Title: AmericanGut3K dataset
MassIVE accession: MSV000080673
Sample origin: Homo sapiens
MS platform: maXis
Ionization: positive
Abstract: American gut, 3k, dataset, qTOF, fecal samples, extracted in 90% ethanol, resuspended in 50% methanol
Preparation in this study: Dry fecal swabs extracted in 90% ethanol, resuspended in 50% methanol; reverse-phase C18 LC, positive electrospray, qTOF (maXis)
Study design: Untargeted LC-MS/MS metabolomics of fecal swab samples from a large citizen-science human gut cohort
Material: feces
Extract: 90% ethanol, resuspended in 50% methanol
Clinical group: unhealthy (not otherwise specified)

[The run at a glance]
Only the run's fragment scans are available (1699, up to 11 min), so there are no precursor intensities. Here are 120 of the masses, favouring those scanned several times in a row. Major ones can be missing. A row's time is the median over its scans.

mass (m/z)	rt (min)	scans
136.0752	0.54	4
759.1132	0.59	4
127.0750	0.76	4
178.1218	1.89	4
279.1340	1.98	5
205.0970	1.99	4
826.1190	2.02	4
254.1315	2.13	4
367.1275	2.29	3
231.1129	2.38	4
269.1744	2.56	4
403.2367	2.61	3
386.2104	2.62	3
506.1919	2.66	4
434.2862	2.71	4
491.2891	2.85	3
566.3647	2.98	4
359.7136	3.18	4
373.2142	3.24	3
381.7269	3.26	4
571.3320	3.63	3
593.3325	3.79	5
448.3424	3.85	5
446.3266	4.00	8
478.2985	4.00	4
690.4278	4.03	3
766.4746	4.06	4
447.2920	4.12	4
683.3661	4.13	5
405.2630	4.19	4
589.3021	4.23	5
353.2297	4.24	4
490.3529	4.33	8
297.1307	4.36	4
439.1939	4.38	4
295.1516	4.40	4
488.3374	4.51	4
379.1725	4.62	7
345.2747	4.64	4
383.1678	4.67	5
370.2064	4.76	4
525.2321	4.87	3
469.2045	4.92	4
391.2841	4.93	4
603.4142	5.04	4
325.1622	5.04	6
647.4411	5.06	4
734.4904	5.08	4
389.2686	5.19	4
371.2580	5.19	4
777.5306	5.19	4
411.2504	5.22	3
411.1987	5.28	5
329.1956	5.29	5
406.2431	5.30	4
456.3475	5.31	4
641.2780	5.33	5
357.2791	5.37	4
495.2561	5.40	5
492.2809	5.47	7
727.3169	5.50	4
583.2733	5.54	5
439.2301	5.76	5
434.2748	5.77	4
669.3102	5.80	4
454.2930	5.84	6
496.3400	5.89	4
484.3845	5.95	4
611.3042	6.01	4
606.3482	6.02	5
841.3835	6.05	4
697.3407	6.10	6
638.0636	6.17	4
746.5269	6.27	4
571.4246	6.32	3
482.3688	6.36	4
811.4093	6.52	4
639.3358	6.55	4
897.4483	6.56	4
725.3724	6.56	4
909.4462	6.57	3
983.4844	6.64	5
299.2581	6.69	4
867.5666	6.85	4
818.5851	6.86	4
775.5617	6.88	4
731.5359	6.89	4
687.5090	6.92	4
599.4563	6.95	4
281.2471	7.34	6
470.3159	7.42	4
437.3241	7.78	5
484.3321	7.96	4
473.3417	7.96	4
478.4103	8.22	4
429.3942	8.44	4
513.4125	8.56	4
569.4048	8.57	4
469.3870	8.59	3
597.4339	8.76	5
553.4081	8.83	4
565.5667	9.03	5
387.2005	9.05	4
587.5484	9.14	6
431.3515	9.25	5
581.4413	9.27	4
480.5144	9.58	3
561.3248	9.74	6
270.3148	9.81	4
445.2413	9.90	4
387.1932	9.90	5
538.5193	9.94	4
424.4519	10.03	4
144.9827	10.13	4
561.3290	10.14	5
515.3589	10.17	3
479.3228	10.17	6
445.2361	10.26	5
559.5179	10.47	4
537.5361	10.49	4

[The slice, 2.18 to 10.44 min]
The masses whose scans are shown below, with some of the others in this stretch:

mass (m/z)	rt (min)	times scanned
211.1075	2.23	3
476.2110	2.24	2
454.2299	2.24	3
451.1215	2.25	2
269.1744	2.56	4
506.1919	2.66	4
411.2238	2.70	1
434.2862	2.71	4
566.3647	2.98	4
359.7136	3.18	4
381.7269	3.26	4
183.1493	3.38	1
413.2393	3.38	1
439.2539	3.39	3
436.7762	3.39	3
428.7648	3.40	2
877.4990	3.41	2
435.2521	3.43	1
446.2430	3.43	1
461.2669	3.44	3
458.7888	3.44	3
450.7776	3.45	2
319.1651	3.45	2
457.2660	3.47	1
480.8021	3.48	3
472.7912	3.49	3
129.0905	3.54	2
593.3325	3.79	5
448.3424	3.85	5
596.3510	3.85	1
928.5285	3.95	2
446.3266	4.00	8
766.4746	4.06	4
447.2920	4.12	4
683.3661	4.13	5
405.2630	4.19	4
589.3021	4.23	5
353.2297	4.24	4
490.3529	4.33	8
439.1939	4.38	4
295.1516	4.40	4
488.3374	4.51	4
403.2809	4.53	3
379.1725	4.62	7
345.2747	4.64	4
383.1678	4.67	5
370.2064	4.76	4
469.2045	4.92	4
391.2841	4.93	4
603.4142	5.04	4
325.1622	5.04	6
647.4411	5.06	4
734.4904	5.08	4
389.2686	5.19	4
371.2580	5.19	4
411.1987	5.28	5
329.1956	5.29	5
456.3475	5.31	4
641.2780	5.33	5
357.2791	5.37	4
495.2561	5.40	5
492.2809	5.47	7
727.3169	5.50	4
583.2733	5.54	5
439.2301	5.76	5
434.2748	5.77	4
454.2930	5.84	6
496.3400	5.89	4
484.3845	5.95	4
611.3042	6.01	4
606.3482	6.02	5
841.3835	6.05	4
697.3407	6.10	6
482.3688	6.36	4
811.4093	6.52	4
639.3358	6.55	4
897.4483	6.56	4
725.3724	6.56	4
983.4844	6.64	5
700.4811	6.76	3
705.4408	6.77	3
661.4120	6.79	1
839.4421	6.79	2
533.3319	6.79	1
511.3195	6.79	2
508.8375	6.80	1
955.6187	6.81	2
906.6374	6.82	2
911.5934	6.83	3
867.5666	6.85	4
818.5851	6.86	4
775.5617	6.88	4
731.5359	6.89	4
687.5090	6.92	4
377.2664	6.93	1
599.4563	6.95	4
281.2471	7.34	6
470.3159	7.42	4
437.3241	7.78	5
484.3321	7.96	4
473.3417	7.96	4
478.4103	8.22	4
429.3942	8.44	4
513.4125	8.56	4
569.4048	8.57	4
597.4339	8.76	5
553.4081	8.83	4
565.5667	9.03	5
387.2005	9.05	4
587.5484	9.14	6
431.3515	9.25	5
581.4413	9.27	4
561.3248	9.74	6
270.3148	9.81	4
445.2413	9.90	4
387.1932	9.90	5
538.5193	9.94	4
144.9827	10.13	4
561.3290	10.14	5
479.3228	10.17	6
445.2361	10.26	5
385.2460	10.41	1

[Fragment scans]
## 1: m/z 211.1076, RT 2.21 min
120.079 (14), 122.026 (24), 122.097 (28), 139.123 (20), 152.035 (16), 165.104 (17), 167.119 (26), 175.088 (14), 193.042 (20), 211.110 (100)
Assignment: Mass differences fit C3H9N to 152.035. Fragments with one fitting formula: 139.123 C8H15N2+, 122.097 C8H12N+. No formula scored well. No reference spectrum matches.

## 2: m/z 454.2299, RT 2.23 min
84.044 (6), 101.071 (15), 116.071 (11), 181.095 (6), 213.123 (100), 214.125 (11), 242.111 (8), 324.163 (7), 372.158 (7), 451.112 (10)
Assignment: Likely formula C20H31N5O7 ([M+H]+, ion C20H32N5O7+). A better scan would help confirm this.
Peak assignments: 213.123 C10H17N2O3+; 101.071 C4H9N2O+; 84.044 C4H6NO+
Candidates for C20H31N5O7 [M+H]+, with the chance of each: CC(=O)NC(C)C(=O)NC(CCC(N)=O)C(=O)N1CCCC1C(=O)N1CCCC1C(=O)O (in silico), p=0.16; other, p=0.84

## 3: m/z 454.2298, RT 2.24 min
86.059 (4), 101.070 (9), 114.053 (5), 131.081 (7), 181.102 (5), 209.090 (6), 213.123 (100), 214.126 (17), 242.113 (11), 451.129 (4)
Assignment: Likely formula C20H31N5O7 ([M+H]+, ion C20H32N5O7+).
Peak assignments: 242.113 C10H16N3O4+; 213.123 C10H17N2O3+; 181.102 C14H13+; 131.081 C5H11N2O2+; 101.070 C4H9N2O+; 86.059 C4H8NO+
Candidates for C20H31N5O7 [M+H]+, with the chance of each: CC(=O)NC(C)C(=O)NC(CCC(N)=O)C(=O)N1CCCC1C(=O)N1CCCC1C(=O)O (in silico), p=0.20; other, p=0.80

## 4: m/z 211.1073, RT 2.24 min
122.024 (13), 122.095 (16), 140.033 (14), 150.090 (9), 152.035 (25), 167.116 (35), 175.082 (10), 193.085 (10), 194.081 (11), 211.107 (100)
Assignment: Best ion formula, uncertain: C10H15N2O3+. A better scan would help confirm this.

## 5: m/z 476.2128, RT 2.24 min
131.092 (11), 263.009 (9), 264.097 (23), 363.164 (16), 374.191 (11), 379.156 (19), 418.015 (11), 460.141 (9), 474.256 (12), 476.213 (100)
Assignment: Comes out with scan 2, and together they fit one molecule, C20H31N5O7, as [M+H]+ there and [M+Na]+ here. So this ion is probably C20H31N5NaO7+.
Peak assignments: 476.213 precursor; 379.156 C15H24N4NaO6+ loss of C5H7NO; 264.097 C12H14N3O4+; 131.092 C4H11N4O+

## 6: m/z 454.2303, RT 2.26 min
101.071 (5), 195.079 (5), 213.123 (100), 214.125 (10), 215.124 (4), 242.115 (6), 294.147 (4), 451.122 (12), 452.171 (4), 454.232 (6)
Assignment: Likely formula C20H31N5O7 ([M+H]+, ion C20H32N5O7+). A better scan would help confirm this.
Peak assignments: 454.232 precursor; 213.123 C10H17N2O3+; 101.071 C4H9N2O+
Candidates for C20H31N5O7 [M+H]+, with the chance of each: CC(=O)NC(C)C(=O)NC(CCC(N)=O)C(=O)N1CCCC1C(=O)N1CCCC1C(=O)O (in silico), p=0.16; other, p=0.84

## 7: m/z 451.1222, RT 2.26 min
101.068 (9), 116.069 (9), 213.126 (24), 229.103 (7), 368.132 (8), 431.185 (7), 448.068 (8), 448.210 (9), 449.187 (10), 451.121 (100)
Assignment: No formula scored well. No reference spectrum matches.

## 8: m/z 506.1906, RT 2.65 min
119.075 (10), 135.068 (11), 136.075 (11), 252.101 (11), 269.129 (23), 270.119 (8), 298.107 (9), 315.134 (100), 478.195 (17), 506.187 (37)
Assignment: Likely formula C27H27N3O7 ([M+H]+, ion C27H28N3O7+). Class: Carboxylic acids and derivatives.
Peak assignments: 506.187 precursor; 478.195 C26H28N3O6+ loss of CO; 315.134 C17H19N2O4+; 298.107 C17H16NO4+; 269.129 C16H17N2O2+; 252.101 C16H14NO2+; 136.075 C8H10NO+; 135.068 C8H9NO+•
Candidates for C27H27N3O7 [M+H]+, with the chance of each: NC1Cc2ccc(O)c(c2)Oc2ccc(cc2)CC(C(=O)O)NC(=O)C(Cc2ccc(O)cc2)NC1=O (in silico), p=0.14; NC1Cc2ccc(cc2)Oc2cc(ccc2O)CC(C(=O)O)N=C(O)C(Cc2ccc(O)cc2)N=C1O (in silico), p=0.03; other, p=0.83

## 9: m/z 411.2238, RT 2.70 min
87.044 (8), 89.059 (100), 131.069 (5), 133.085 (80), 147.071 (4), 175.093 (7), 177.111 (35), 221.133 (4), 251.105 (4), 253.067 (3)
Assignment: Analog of Nonaethylene glycol (OCCOCCOCCOCCOCCOCCOCCOCCOCCO); mass difference -4.0313, -H4. Ion C18H35O10+, neutral C18H34O10. The link is tentative.
Peak assignments: 177.111 C8H17O4+; 133.085 C6H13O3+; 131.069 C6H11O3+; 89.059 C4H9O2+; 87.044 C4H7O2+

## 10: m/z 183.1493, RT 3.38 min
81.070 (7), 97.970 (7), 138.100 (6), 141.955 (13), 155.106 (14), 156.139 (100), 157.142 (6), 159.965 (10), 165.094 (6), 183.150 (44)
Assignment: Likely formula C10H18N2O ([M+H]+, ion C10H19N2O+).
Peak assignments: 183.150 precursor; 156.139 C9H18NO+ loss of HCN; 81.070 C6H9+

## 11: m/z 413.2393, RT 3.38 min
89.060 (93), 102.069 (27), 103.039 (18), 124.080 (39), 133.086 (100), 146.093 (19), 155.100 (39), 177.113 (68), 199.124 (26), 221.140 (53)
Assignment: Probably not a sample metabolite as such: magnesium adduct ion, MgC15H39N3O6S+.

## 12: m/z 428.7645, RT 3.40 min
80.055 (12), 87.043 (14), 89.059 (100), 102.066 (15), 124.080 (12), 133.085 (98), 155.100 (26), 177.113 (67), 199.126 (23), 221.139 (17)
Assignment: Fragments with one fitting formula: 89.059 C4H9O2+, 87.043 C4H7O2+. No formula scored well. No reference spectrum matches.

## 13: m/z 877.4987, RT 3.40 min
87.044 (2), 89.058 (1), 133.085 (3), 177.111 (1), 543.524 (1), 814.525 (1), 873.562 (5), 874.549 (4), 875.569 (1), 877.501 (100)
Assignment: Ion formula C38H78NaO20+; adduct and structure open. This ion alone may not settle the call.

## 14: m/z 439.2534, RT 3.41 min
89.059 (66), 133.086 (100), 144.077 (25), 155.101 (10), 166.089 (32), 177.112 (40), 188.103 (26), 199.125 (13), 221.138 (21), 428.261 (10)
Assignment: Best ion formula, uncertain: C20H39O10+. A better scan would help confirm this.
Peak assignments: 221.138 C10H21O5+; 177.112 C8H17O4+; 133.086 C6H13O3+; 89.059 C4H9O2+

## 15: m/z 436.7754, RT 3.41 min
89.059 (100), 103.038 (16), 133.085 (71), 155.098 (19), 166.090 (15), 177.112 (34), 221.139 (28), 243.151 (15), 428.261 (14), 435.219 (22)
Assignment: Fragments with one fitting formula: 103.038 C4H7O3+, 89.059 C4H9O2+. No formula scored well. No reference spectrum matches.

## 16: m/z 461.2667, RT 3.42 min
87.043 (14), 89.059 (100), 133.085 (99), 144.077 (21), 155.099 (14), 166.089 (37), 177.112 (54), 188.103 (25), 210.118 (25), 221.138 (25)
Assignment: Fragments with one fitting formula: 89.059 C4H9O2+, 87.043 C4H7O2+. No formula scored well. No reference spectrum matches.

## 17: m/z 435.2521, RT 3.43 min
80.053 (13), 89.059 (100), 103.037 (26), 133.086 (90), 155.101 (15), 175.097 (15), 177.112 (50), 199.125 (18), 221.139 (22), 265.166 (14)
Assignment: Fragments with one fitting formula: 133.086 C6H13O3+, 89.059 C4H9O2+. No formula scored well. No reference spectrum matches.

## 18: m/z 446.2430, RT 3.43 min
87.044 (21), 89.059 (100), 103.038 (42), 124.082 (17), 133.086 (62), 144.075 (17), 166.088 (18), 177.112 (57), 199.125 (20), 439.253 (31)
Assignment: Probably not a sample metabolite as such: magnesium adduct ion, MgC14H38N4O10+.

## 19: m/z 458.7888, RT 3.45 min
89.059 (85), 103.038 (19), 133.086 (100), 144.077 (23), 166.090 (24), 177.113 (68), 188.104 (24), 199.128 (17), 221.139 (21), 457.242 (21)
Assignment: Fragments with one fitting formula: 89.059 C4H9O2+. No formula scored well. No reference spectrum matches.

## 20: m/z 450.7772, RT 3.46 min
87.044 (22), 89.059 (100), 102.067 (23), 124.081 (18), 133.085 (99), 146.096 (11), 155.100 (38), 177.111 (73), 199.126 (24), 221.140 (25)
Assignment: Fragments with one fitting formula: 146.096 C10H12N+, 89.059 C4H9O2+, 87.044 C4H7O2+. No formula scored well. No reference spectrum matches.

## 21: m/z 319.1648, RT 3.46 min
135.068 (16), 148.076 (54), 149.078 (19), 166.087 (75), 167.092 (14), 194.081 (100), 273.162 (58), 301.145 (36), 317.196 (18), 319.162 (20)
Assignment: Likely formula C17H22N2O4 ([M+H]+, ion C17H23N2O4+).
Peak assignments: 319.162 precursor; 194.081 C10H12NO3+; 166.087 C9H12NO2+; 148.076 C9H10NO+; 135.068 C8H9NO+•
Candidates, with the chance of each: CCc1c(Cc2[nH]c(C(=O)O)c(C)c2CC)[nH]c(C(=O)O)c1C as [M+H]+, p=0.19; Cc1ccccc1OCc1ccc(C(=O)N2CCOCC2)o1 as [M+NH4]+, p=0.04; other, p=0.77

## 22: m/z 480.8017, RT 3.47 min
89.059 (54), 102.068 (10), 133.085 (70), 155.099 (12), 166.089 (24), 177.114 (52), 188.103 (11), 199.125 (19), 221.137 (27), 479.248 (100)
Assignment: Fragments with one fitting formula: 89.059 C4H9O2+. No formula scored well. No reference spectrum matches.

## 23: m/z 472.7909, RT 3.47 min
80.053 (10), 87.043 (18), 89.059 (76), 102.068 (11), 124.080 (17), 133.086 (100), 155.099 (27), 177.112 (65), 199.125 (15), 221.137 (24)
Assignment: Fragments with one fitting formula: 89.059 C4H9O2+, 87.043 C4H7O2+. No formula scored well. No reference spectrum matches.

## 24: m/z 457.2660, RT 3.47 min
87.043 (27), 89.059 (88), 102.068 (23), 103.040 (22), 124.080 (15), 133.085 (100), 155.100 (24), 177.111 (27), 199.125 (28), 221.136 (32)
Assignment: Fragments with one fitting formula: 89.059 C4H9O2+. No formula scored well. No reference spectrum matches.

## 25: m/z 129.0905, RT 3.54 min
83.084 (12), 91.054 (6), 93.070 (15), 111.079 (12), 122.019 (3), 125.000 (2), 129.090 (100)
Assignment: Likely formula C7H12O2 ([M+H]+, ion C7H13O2+).
Peak assignments: 129.090 precursor; 93.070 C7H9+ loss of 2 H2O; 83.084 C6H11+ loss of CH2O2

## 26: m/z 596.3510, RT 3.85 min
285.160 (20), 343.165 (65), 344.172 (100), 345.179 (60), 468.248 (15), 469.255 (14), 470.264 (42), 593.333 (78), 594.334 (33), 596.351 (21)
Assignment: Best ion formula, uncertain: C33H47N4O6+. The selected precursor is its M+1 isotope peak.

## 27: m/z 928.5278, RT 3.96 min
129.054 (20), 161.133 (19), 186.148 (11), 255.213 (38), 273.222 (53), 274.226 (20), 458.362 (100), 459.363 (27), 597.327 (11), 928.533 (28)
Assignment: Best ion formula, uncertain: C47H78NO17+.
Peak assignments: 928.533 precursor; 597.327 C31H49O11+; 458.362 C29H48NO3+; 273.222 C19H29O+; 186.148 C10H20NO2+; 161.133 C12H17+; 129.054 C6H9O3+

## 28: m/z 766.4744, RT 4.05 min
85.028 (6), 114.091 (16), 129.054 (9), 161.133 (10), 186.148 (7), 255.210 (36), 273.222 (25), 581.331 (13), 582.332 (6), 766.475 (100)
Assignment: Best ion formula, uncertain: C41H68NO12+.
Peak assignments: 766.475 precursor; 581.331 C31H49O10+; 273.222 C19H29O+; 255.210 C19H27+; 186.148 C10H20NO2+; 161.133 C12H17+; 129.054 C6H9O3+; 114.091 C6H12NO+; 85.028 C4H5O2+

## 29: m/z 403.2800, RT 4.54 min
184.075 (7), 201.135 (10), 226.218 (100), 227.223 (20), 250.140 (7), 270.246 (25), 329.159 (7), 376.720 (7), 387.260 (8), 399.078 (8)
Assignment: Best ion formula, uncertain: C20H39N2O6+.

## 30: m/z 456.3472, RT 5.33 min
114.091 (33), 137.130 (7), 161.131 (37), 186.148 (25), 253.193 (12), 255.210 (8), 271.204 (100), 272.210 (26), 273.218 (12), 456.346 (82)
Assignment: [M+H]+ of C29H45NO3; a weak lead is N-Acetylsolasodine, CC(=O)N1CC(C)CCC12OC1CC3C4CC=C5CC(O)CCC5(C)C4CCC3(C)C1C2C or something close to it. Class: Steroids and steroid derivatives. A better scan would help confirm this.
Peak assignments: 456.346 precursor; 271.204 C19H27O+; 255.210 C19H27+; 253.193 C19H25+; 186.148 C10H20NO2+; 114.091 C6H12NO+
Candidates for C29H45NO3 [M+H]+, with the chance of each: N-Acetylsolasodine, CC(=O)N1CC(C)CCC12OC1CC3C4CC=C5CC(O)CCC5(C)C4CCC3(C)C1C2C, p=0.46; CC(=O)NCC(C)CCC1=C(C)C2C(CC3C4CC=C5CC(O)CCC5(C)C4CCC32C)O1, p=0.03; other, p=0.51

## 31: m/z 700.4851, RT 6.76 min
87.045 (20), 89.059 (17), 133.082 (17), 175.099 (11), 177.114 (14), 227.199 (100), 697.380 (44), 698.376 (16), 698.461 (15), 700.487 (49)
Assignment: [M+NH4]+ of C34H66O13; a weak lead is CCCCCCCCCCCC(=O)OCCOCCOCCOCCOCCOCCOCCOCCOCCOCCOC(C)=O or something close to it. A better scan would help confirm this.
Peak assignments: 700.487 precursor; 227.199 C14H27O2+; 177.114 C11H15NO+•; 175.099 C11H13NO+•; 89.059 C4H9O2+

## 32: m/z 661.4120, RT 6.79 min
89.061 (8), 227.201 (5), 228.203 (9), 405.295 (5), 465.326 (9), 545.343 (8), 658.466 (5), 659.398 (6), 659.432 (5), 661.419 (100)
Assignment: Best ion formula, uncertain: C34H61O12+. A better scan would help confirm this.

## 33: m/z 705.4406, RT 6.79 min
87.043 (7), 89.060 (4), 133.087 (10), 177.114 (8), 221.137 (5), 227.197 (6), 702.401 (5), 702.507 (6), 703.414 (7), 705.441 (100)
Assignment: Elutes with scan 31, and the two masses fit one molecule, C34H66O13, as [M+NH4]+ there and [M+Na]+ here. Without that clue: Fragments with one fitting formula: 89.060 C4H9O2+. No formula scored well. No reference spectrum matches.

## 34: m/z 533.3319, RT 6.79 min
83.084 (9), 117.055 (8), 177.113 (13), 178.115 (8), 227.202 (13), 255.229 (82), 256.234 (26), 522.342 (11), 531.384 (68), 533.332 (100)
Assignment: Fragments with one fitting formula: 117.055 C5H9O3+. No formula scored well. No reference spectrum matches.

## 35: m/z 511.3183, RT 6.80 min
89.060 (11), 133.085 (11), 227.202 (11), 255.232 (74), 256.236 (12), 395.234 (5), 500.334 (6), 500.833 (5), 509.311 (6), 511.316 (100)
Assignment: Fragments with one fitting formula: 89.060 C4H9O2+. No formula scored well. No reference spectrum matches.

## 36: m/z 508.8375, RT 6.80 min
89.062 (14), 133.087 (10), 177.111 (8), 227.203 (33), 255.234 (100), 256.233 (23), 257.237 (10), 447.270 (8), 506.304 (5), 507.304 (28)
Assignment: Fragments with one fitting formula: 133.087 C6H13O3+. No formula scored well. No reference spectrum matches.

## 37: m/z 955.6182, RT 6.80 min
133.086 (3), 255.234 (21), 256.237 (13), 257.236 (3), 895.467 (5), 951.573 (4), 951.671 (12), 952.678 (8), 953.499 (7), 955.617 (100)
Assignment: Ion formula C46H92NaO18+; adduct and structure open. This ion alone may not settle the call.

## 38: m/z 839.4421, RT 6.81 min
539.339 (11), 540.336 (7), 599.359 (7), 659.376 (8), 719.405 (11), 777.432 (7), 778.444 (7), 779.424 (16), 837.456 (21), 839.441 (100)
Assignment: Best ion formula, uncertain: C41H68NaO16+. A better scan would help confirm this.

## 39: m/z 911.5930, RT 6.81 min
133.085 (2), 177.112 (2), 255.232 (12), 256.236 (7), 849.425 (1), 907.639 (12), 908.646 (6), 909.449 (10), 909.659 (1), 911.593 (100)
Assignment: [M+Na]+ of C44H88O17; probably CCCCCCCCCCCCCC(=O)OCCOCCOCCOCCOCCOCCOCCOCCOCCOCCOCCOCCOCCOCCOCCO or a near isomer.

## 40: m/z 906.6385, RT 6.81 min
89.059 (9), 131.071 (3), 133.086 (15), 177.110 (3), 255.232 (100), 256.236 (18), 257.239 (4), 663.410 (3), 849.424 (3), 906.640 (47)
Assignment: Appears at about the same time as scan 39, and together they fit one molecule, C44H88O17, as [M+Na]+ there and [M+NH4]+ here. [M+NH4]+ of C44H88O17; probably CCCCCCCCCCCCCC(=O)OCCOCCOCCOCCOCCOCCOCCOCCOCCOCCOCCOCCOCCOCCOCCO or a near isomer. Class: Fatty Acyls.
Peak assignments: 906.640 precursor; 255.232 C16H31O2+; 133.086 C6H13O3+; 89.059 C4H9O2+

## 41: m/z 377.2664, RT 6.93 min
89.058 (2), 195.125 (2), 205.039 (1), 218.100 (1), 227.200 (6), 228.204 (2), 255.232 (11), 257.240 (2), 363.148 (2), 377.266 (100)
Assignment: Lipid MG 18:2 (C21H38O4, [M+Na]+); chains and positions are not fixed. This ion alone may not settle the call.
Peak assignments: 377.266 precursor; 255.232 C16H31O2+; 227.200 C14H27O2+

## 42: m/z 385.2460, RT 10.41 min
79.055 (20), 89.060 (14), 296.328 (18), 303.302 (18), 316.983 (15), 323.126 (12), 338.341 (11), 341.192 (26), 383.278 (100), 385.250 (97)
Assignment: Fragments with one fitting formula: 89.060 C4H9O2+, 79.055 C6H7+. No formula scored well. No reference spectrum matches.

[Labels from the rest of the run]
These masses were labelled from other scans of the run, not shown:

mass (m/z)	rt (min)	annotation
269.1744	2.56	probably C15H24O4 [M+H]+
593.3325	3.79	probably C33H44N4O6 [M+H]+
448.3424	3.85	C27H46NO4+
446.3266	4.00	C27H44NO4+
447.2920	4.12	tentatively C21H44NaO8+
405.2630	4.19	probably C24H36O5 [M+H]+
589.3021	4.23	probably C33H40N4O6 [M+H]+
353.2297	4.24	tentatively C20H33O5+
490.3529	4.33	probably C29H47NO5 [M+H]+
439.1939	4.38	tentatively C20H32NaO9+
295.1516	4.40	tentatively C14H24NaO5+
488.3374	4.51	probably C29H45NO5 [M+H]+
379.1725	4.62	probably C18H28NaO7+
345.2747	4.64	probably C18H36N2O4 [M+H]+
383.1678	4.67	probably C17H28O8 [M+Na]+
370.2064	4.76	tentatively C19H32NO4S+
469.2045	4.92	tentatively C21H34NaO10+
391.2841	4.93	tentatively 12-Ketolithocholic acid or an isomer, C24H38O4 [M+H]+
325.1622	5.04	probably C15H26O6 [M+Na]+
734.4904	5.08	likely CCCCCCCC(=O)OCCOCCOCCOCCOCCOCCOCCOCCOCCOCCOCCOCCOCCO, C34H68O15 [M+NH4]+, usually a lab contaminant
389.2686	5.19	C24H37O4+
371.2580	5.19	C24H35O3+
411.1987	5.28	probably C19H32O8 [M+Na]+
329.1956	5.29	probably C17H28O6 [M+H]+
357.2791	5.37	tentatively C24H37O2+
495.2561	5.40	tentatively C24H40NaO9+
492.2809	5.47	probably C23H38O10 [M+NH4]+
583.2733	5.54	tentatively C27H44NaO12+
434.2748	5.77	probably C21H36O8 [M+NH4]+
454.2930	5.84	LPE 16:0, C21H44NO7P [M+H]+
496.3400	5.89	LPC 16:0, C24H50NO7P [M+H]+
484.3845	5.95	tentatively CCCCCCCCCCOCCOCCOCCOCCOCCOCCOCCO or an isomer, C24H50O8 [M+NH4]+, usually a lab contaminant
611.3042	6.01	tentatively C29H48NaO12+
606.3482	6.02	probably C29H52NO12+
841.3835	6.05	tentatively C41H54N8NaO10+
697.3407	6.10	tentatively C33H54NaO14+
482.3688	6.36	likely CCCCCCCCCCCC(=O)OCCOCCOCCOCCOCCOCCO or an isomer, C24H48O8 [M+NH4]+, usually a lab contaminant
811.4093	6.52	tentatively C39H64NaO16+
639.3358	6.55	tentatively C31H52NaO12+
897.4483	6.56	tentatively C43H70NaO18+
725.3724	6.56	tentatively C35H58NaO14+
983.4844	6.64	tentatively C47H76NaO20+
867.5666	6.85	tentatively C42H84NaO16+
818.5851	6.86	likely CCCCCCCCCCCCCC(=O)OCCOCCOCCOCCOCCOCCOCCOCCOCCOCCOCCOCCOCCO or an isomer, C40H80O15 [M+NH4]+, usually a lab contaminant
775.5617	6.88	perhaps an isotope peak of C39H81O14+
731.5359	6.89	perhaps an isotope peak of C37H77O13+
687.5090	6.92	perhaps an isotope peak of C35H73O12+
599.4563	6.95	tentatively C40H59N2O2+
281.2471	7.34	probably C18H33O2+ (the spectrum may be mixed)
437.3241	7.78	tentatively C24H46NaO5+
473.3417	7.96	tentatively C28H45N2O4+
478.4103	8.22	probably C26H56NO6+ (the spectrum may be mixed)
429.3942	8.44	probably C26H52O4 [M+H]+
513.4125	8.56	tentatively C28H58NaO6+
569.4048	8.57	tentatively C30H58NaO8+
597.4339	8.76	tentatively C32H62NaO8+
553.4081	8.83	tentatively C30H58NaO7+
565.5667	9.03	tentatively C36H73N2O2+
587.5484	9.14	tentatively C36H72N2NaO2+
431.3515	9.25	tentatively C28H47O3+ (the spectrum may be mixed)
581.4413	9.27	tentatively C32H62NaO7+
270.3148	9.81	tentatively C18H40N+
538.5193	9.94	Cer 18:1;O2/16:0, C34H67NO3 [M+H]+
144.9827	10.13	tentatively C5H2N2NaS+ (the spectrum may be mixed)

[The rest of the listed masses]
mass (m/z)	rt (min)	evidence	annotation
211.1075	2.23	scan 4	tentatively C10H15N2O3+
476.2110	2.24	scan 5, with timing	probably [M+Na]+ of the molecule that gives 454.2299 (C20H31N5O7)
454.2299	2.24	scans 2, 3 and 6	probably C20H31N5O7 [M+H]+
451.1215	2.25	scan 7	unassigned
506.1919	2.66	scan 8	probably C27H27N3O7 [M+H]+
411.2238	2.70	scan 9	C18H35O10+
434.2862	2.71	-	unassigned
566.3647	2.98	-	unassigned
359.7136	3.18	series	probably a PEG-type polymer or detergent, one of a series with steps of C2H4O
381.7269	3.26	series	probably a PEG-type polymer or detergent, one of a series with steps of C2H4O
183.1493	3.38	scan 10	probably C10H18N2O [M+H]+
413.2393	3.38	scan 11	probably a magnesium adduct ion, in a PEG-type series, so probably a contaminant
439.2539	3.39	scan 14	tentatively C20H39O10+, in a PEG-type series, so probably a contaminant
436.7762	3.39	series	probably a PEG-type polymer or detergent, one of a series with steps of C2H4O
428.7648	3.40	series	probably a PEG-type polymer or detergent, one of a series with steps of C2H4O
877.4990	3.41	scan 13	probably C38H78NaO20+
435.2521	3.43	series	probably a PEG-type polymer or detergent, one of a series with steps of C2H4O
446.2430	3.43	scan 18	probably a magnesium adduct ion
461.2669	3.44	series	probably a PEG-type polymer or detergent, one of a series with steps of C2H4O
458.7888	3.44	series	probably a PEG-type polymer or detergent, one of a series with steps of C2H4O
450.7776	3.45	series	probably a PEG-type polymer or detergent, one of a series with steps of C2H4O
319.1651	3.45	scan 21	probably C17H22N2O4 [M+H]+
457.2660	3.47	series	probably a PEG-type polymer or detergent, one of a series with steps of C2H4O
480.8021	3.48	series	probably a PEG-type polymer or detergent, one of a series with steps of C2H4O
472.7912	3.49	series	probably a PEG-type polymer or detergent, one of a series with steps of C2H4O
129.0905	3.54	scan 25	probably C7H12O2 [M+H]+
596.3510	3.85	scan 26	perhaps an isotope peak of C33H47N4O6+
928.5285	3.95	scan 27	tentatively C47H78NO17+
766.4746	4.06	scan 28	tentatively C41H68NO12+
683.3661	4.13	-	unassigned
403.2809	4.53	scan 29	tentatively C20H39N2O6+
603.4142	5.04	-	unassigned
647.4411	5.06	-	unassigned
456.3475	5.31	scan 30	tentatively N-Acetylsolasodine or an isomer, C29H45NO3 [M+H]+
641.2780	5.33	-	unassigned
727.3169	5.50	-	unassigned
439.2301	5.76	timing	probably [M+Na]+ of the molecule that gives 434.2748 (C21H36O8)
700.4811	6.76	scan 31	tentatively CCCCCCCCCCCC(=O)OCCOCCOCCOCCOCCOCCOCCOCCOCCOCCOC(C)=O or an isomer, C34H66O13 [M+NH4]+, usually a lab contaminant
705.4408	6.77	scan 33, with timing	probably [M+Na]+ of the molecule that gives 700.4811 (C34H66O13), usually a lab contaminant
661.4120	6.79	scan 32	tentatively C34H61O12+
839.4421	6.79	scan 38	tentatively C41H68NaO16+
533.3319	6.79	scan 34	unassigned
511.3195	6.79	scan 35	unassigned
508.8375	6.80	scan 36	unassigned
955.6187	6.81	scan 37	probably C46H92NaO18+
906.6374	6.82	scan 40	likely CCCCCCCCCCCCCC(=O)OCCOCCOCCOCCOCCOCCOCCOCCOCCOCCOCCOCCOCCOCCOCCO or an isomer, C44H88O17 [M+NH4]+, usually a lab contaminant
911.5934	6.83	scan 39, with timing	probably [M+Na]+ of the molecule that gives 906.6374 (C44H88O17), usually a lab contaminant
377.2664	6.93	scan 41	likely MG 18:2, C21H38O4 [M+Na]+
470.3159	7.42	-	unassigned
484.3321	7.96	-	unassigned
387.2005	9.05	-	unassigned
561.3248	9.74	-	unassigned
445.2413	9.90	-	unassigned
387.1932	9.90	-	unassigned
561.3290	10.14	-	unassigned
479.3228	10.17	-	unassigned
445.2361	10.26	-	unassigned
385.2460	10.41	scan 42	unassigned

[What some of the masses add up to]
- At 2.24 min, 2 masses probably come from one molecule, C20H31N5O7: 454.2299 [M+H]+ and 476.2110 [M+Na]+.
- At 5.77 min, 2 masses probably come from one molecule, C21H36O8: 434.2748 [M+NH4]+ and 439.2301 [M+Na]+.
- At 6.76 min, 2 masses probably come from one molecule, tentatively CCCCCCCCCCCC(=O)OCCOCCOCCOCCOCCOCCOCCOCCOCCOCCOC(C)=O or an isomer (C34H66O13), usually a lab contaminant: 700.4811 [M+NH4]+ and 705.4408 [M+Na]+.
- At 6.82 min, 2 masses probably come from one molecule, likely CCCCCCCCCCCCCC(=O)OCCOCCOCCOCCOCCOCCOCCOCCOCCOCCOCCOCCOCCOCCOCCO or an isomer (C44H88O17), usually a lab contaminant: 906.6374 [M+NH4]+ and 911.5934 [M+Na]+.